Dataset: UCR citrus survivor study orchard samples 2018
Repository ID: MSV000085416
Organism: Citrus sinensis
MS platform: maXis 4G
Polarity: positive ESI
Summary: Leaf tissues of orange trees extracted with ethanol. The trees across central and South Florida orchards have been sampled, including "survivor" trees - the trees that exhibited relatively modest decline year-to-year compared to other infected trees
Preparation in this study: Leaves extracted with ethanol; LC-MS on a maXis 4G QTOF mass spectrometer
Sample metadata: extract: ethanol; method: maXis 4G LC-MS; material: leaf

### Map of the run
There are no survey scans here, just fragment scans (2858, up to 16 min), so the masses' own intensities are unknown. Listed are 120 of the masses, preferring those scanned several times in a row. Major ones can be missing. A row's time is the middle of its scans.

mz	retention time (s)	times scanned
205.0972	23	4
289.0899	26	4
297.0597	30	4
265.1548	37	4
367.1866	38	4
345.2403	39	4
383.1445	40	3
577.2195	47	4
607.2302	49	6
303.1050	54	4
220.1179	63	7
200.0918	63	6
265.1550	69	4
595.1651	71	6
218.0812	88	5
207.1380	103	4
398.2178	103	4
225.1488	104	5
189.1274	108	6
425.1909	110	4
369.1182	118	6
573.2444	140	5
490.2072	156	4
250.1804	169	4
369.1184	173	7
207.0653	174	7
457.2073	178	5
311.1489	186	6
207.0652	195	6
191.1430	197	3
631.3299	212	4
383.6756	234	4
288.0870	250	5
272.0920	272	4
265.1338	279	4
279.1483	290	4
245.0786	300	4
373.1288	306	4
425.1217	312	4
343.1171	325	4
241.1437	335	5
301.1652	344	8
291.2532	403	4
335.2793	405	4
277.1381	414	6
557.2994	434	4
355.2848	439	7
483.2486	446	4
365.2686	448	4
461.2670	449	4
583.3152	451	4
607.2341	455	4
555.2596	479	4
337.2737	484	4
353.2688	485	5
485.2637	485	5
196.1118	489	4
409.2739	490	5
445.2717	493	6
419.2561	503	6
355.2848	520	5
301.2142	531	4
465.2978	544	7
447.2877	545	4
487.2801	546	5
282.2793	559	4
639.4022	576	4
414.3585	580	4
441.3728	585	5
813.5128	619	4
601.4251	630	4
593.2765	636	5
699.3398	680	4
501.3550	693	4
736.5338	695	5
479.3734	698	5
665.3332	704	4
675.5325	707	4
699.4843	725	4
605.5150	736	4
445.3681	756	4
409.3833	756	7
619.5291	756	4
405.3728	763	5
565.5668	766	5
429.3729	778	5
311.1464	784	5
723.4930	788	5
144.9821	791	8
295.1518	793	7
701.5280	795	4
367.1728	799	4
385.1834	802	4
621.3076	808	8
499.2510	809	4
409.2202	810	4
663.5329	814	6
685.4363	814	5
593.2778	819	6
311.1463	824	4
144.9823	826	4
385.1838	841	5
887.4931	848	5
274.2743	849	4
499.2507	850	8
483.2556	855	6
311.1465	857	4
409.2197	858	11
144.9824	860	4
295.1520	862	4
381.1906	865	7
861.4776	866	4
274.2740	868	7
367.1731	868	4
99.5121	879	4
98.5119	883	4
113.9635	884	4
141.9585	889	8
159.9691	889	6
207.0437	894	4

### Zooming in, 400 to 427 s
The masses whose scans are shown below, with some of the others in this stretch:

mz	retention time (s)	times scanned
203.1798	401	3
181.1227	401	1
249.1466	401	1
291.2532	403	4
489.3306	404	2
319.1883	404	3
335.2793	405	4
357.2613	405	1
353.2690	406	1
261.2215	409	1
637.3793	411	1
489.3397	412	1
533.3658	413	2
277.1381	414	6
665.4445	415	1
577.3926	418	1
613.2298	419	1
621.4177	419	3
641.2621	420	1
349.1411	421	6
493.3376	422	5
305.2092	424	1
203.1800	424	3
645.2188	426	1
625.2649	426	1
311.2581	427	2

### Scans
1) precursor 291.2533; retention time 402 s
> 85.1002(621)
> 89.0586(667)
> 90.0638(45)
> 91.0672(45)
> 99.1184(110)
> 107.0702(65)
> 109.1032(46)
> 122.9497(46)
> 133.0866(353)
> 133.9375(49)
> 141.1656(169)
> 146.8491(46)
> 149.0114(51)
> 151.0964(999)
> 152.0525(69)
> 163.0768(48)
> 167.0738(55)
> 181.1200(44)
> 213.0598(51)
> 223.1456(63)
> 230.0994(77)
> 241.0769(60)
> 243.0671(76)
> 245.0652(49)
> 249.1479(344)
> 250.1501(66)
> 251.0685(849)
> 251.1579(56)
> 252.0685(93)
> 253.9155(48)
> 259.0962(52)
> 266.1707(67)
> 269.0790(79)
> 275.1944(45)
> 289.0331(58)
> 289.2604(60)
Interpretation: Ion formula C16H35O4+; adduct and structure open. This scan alone may not settle the call.

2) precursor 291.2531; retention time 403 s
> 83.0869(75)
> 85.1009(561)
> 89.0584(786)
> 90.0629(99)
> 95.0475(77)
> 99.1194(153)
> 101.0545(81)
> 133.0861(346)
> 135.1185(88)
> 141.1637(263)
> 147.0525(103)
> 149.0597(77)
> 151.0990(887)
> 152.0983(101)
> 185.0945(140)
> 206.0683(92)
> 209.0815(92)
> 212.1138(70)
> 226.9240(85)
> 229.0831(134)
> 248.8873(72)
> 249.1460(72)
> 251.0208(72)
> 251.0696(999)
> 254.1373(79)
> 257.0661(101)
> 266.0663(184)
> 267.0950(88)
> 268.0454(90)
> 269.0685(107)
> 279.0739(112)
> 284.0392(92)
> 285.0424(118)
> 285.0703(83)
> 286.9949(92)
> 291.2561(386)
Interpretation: Ion formula C16H35O4+; adduct and structure open. This scan alone may not settle the call. Much of the strong signal is not assigned to this ion.

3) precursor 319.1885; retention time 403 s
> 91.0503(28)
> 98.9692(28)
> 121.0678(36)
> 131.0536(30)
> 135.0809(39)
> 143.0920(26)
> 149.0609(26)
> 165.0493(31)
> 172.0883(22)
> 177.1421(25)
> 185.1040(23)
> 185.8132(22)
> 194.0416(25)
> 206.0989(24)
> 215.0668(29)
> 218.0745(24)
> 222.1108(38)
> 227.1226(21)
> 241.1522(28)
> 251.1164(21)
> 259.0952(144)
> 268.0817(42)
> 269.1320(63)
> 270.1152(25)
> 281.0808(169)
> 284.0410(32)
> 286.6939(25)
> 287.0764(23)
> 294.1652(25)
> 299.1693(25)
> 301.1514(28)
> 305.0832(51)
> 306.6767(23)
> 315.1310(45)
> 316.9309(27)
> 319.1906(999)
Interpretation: By mass alone: 143.0920 C5H11N4O+, 135.0809 C9H11O+.

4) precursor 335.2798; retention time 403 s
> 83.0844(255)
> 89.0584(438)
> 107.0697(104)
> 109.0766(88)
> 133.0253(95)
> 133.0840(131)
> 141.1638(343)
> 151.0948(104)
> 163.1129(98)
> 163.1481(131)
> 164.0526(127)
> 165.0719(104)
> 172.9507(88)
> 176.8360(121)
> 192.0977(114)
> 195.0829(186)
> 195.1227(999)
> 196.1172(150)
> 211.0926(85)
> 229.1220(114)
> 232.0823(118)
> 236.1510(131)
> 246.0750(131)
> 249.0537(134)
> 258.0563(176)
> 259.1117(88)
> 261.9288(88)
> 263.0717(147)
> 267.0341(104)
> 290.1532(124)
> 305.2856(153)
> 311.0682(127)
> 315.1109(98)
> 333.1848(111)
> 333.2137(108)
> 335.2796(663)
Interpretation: Tentative composition C18H39O5+.

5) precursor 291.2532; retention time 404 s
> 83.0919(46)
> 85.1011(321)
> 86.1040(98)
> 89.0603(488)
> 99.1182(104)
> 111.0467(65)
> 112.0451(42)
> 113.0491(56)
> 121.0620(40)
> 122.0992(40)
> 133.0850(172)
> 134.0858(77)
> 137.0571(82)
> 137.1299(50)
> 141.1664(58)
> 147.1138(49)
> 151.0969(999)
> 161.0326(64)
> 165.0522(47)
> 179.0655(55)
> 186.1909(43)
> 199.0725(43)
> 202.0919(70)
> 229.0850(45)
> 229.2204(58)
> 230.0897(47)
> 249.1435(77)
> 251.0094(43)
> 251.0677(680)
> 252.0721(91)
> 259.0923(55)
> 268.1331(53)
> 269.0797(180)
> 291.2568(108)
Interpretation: C16H35O4+; most likely C16H34O4 as [M+H]+. No structure assigned. This scan alone may not settle the call.
Structure candidates for C16H34O4 [M+H]+, most likely first:
27% 2-[2-(2-decoxyethoxy)ethoxy]ethanol, CCCCCCCCCCOCCOCCOCCO
3% 2-[2-[2-(2-methylnonoxy)ethoxy]ethoxy]ethanol, CCCCCCCC(C)COCCOCCOCCO
3% 2-[2-[2-(3-methylnonoxy)ethoxy]ethoxy]ethanol, CCCCCCC(C)CCOCCOCCOCCO
67% not listed
Peaks:
m/z 151.0969 C6H15O4+ (C10H20 lost)
m/z 85.1011 C6H13+

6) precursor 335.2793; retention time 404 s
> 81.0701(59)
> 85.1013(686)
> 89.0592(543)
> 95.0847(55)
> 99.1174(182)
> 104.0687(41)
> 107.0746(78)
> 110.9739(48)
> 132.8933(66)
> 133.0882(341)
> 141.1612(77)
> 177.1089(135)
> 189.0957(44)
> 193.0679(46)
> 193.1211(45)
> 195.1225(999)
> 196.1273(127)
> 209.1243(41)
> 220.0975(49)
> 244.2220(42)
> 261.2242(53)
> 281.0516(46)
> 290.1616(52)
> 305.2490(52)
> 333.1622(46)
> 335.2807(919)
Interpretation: C18H39O5+; most likely C18H38O5 as [M+H]+. No structure assigned. This scan alone may not settle the call.
Structure candidates for C18H38O5 [M+H]+, most likely first:
31% 2-[2-[2-(2-decoxyethoxy)ethoxy]ethoxy]ethanol, CCCCCCCCCCOCCOCCOCCOCCO
6% 2-[2-[2-[2-(3-methylnonoxy)ethoxy]ethoxy]ethoxy]ethanol, CCCCCCC(C)CCOCCOCCOCCOCCO
3% 2-[2-[2-[2-(2-methylnonoxy)ethoxy]ethoxy]ethoxy]ethanol, CCCCCCCC(C)COCCOCCOCCOCCO
60% not listed
Peaks:
m/z 335.2807 precursor
m/z 195.1225 C8H19O5+ (C10H20 lost)
m/z 99.1174 C7H15+
m/z 95.0847 C7H11+
m/z 85.1013 C6H13+
m/z 81.0701 C6H9+

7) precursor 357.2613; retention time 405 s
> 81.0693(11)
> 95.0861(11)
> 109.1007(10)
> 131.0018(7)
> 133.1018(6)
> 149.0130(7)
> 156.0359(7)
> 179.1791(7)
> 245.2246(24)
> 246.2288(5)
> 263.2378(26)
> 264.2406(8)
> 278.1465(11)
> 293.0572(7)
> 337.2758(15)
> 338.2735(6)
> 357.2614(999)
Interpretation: Elutes with scan 6, and together they fit one molecule, C18H38O5, as [M+H]+ there and [M+Na]+ here. From this scan alone: Tentative composition C20H37O5+.

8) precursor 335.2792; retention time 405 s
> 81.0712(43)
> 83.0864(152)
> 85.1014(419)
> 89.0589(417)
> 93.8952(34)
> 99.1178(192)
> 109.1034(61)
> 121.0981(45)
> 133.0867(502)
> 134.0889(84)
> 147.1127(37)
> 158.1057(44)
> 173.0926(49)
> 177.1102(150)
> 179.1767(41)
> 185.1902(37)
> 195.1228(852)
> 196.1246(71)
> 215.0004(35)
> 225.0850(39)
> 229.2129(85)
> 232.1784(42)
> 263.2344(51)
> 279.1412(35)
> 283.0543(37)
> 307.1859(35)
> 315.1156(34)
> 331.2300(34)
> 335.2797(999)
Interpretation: C18H39O5+; most likely C18H38O5 as [M+H]+. No structure assigned. This scan alone may not settle the call.
Structure candidates for C18H38O5 [M+H]+, most likely first:
27% 2-[2-[2-(2-decoxyethoxy)ethoxy]ethoxy]ethanol, CCCCCCCCCCOCCOCCOCCOCCO
3% 2-[2-[2-[2-(3-methylnonoxy)ethoxy]ethoxy]ethoxy]ethanol, CCCCCCC(C)CCOCCOCCOCCOCCO
3% 2-[2-[2-[2-(2-methylnonoxy)ethoxy]ethoxy]ethoxy]ethanol, CCCCCCCC(C)COCCOCCOCCOCCO
67% not listed
Peaks:
m/z 335.2797 precursor
m/z 195.1228 C8H19O5+ (C10H20 lost)
m/z 185.1902 C12H25O+ (C6H14O4 lost)
m/z 85.1014 C6H13+
m/z 83.0864 C6H11+

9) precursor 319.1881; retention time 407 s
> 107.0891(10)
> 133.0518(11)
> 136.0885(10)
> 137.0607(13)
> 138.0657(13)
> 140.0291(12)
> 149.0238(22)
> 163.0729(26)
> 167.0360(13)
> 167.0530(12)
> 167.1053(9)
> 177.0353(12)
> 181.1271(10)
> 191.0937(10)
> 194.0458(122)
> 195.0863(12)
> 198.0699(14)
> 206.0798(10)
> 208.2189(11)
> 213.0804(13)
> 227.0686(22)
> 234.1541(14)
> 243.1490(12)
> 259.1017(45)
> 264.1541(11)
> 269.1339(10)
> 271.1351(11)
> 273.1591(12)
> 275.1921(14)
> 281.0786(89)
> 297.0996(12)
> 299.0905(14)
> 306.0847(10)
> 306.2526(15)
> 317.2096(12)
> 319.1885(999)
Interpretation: By mass alone: 138.0657 C6H8N3O+.

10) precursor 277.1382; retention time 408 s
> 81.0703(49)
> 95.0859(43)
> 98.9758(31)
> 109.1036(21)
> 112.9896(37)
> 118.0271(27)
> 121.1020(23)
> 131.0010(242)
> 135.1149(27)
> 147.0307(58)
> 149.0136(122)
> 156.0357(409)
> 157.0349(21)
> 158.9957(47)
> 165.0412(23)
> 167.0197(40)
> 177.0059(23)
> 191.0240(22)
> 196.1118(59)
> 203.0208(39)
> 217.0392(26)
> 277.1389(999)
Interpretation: By mass alone: 95.0859 C7H11+, 81.0703 C6H9+.

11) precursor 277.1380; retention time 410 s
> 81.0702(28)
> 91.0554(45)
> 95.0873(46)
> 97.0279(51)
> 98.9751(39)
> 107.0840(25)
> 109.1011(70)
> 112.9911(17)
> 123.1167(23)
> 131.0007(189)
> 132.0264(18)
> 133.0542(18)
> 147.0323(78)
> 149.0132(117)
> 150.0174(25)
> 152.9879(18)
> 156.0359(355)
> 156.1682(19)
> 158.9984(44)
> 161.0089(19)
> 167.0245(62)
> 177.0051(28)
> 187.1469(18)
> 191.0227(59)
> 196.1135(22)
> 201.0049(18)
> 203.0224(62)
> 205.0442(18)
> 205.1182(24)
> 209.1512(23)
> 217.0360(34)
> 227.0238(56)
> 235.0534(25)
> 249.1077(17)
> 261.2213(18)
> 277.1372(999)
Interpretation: By mass alone: 123.1167 C9H15+, 109.1011 C8H13+, 81.0702 C6H9+.

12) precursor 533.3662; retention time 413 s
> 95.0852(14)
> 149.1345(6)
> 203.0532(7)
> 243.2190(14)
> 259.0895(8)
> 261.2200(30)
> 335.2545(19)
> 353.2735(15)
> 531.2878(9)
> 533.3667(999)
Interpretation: Tentative composition C26H54NaO9+. This ion alone may not settle the call.

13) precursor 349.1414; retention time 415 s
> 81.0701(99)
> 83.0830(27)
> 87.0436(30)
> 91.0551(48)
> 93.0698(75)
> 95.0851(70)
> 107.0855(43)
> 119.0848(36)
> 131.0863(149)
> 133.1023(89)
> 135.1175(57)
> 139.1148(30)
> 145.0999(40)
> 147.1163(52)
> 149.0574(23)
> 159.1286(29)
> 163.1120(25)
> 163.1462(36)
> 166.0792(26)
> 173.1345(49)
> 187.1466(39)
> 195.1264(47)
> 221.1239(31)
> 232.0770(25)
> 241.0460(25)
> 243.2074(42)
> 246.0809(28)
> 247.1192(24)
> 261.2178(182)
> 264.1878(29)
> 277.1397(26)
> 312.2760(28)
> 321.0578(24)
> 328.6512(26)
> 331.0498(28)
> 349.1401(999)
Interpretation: Tentative composition C20H22NaO4+. This scan alone may not settle the call.

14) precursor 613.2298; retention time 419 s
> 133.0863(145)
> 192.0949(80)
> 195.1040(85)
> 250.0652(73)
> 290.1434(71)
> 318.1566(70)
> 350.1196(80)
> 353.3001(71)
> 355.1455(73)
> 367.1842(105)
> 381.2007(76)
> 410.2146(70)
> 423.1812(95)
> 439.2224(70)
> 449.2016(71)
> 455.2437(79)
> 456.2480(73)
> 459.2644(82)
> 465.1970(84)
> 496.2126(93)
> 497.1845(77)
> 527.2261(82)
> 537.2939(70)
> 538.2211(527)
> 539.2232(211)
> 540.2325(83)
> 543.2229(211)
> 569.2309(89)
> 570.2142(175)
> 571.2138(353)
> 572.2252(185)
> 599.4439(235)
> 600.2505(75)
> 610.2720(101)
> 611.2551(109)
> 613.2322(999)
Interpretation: By mass alone: 133.0863 C6H13O3+.

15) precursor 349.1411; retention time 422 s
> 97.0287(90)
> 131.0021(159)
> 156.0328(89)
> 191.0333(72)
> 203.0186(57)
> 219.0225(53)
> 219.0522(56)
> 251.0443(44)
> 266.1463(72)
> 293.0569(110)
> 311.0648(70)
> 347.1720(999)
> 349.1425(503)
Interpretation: Tentative composition C20H22NaO4+. This scan alone may not settle the call. Much of the strong signal is not assigned to this ion.

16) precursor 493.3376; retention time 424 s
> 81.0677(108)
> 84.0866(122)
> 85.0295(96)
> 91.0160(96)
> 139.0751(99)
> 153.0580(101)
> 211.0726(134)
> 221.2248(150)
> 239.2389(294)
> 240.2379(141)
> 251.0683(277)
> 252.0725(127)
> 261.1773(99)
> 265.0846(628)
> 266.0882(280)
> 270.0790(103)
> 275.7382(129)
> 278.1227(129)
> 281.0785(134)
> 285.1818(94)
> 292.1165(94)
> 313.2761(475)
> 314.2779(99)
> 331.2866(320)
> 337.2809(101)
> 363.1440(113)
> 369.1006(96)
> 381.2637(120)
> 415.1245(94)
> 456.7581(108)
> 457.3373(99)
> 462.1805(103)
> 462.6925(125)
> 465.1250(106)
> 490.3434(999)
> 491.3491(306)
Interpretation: Tentative composition C25H49O9+. Much of the strong signal is not assigned to this ion.

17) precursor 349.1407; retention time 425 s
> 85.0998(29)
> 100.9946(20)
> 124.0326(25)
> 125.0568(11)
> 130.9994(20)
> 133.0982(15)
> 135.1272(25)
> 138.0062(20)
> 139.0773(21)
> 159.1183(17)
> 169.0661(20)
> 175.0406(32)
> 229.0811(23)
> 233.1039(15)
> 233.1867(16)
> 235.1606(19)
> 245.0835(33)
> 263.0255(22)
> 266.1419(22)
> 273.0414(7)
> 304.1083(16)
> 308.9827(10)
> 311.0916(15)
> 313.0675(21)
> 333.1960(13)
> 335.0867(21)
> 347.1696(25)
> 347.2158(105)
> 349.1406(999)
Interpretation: Tentative composition C20H22NaO4+. This scan alone may not settle the call.

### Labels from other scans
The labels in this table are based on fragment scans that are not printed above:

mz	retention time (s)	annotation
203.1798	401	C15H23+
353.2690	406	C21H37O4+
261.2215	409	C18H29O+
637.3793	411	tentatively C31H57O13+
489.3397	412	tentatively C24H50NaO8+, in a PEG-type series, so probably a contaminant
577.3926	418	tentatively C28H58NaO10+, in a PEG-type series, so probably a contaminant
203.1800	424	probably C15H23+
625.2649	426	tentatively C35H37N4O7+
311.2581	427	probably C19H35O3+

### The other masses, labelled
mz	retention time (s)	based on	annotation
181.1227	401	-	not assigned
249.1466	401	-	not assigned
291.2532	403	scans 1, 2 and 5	probably C16H34O4 [M+H]+
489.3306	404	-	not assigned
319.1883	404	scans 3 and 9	not assigned
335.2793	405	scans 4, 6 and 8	probably C18H38O5 [M+H]+
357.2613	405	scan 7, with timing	tentatively C20H37O5+, though it may just be [M+Na]+ of the molecule that gives 335.2793 (C18H38O5)
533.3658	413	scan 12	tentatively C26H54NaO9+, in a PEG-type series, so probably a contaminant
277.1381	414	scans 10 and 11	not assigned
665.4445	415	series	probably an ethoxylated polymer, in a series 44.026 Da apart in neutral mass
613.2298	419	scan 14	not assigned
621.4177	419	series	probably an ethoxylated polymer, in a series 44.026 Da apart in neutral mass
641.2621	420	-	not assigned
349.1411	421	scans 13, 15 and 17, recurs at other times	tentatively C20H22NaO4+ (perhaps background, or a peak's tail)
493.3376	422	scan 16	tentatively C25H49O9+ (the spectrum may be mixed)
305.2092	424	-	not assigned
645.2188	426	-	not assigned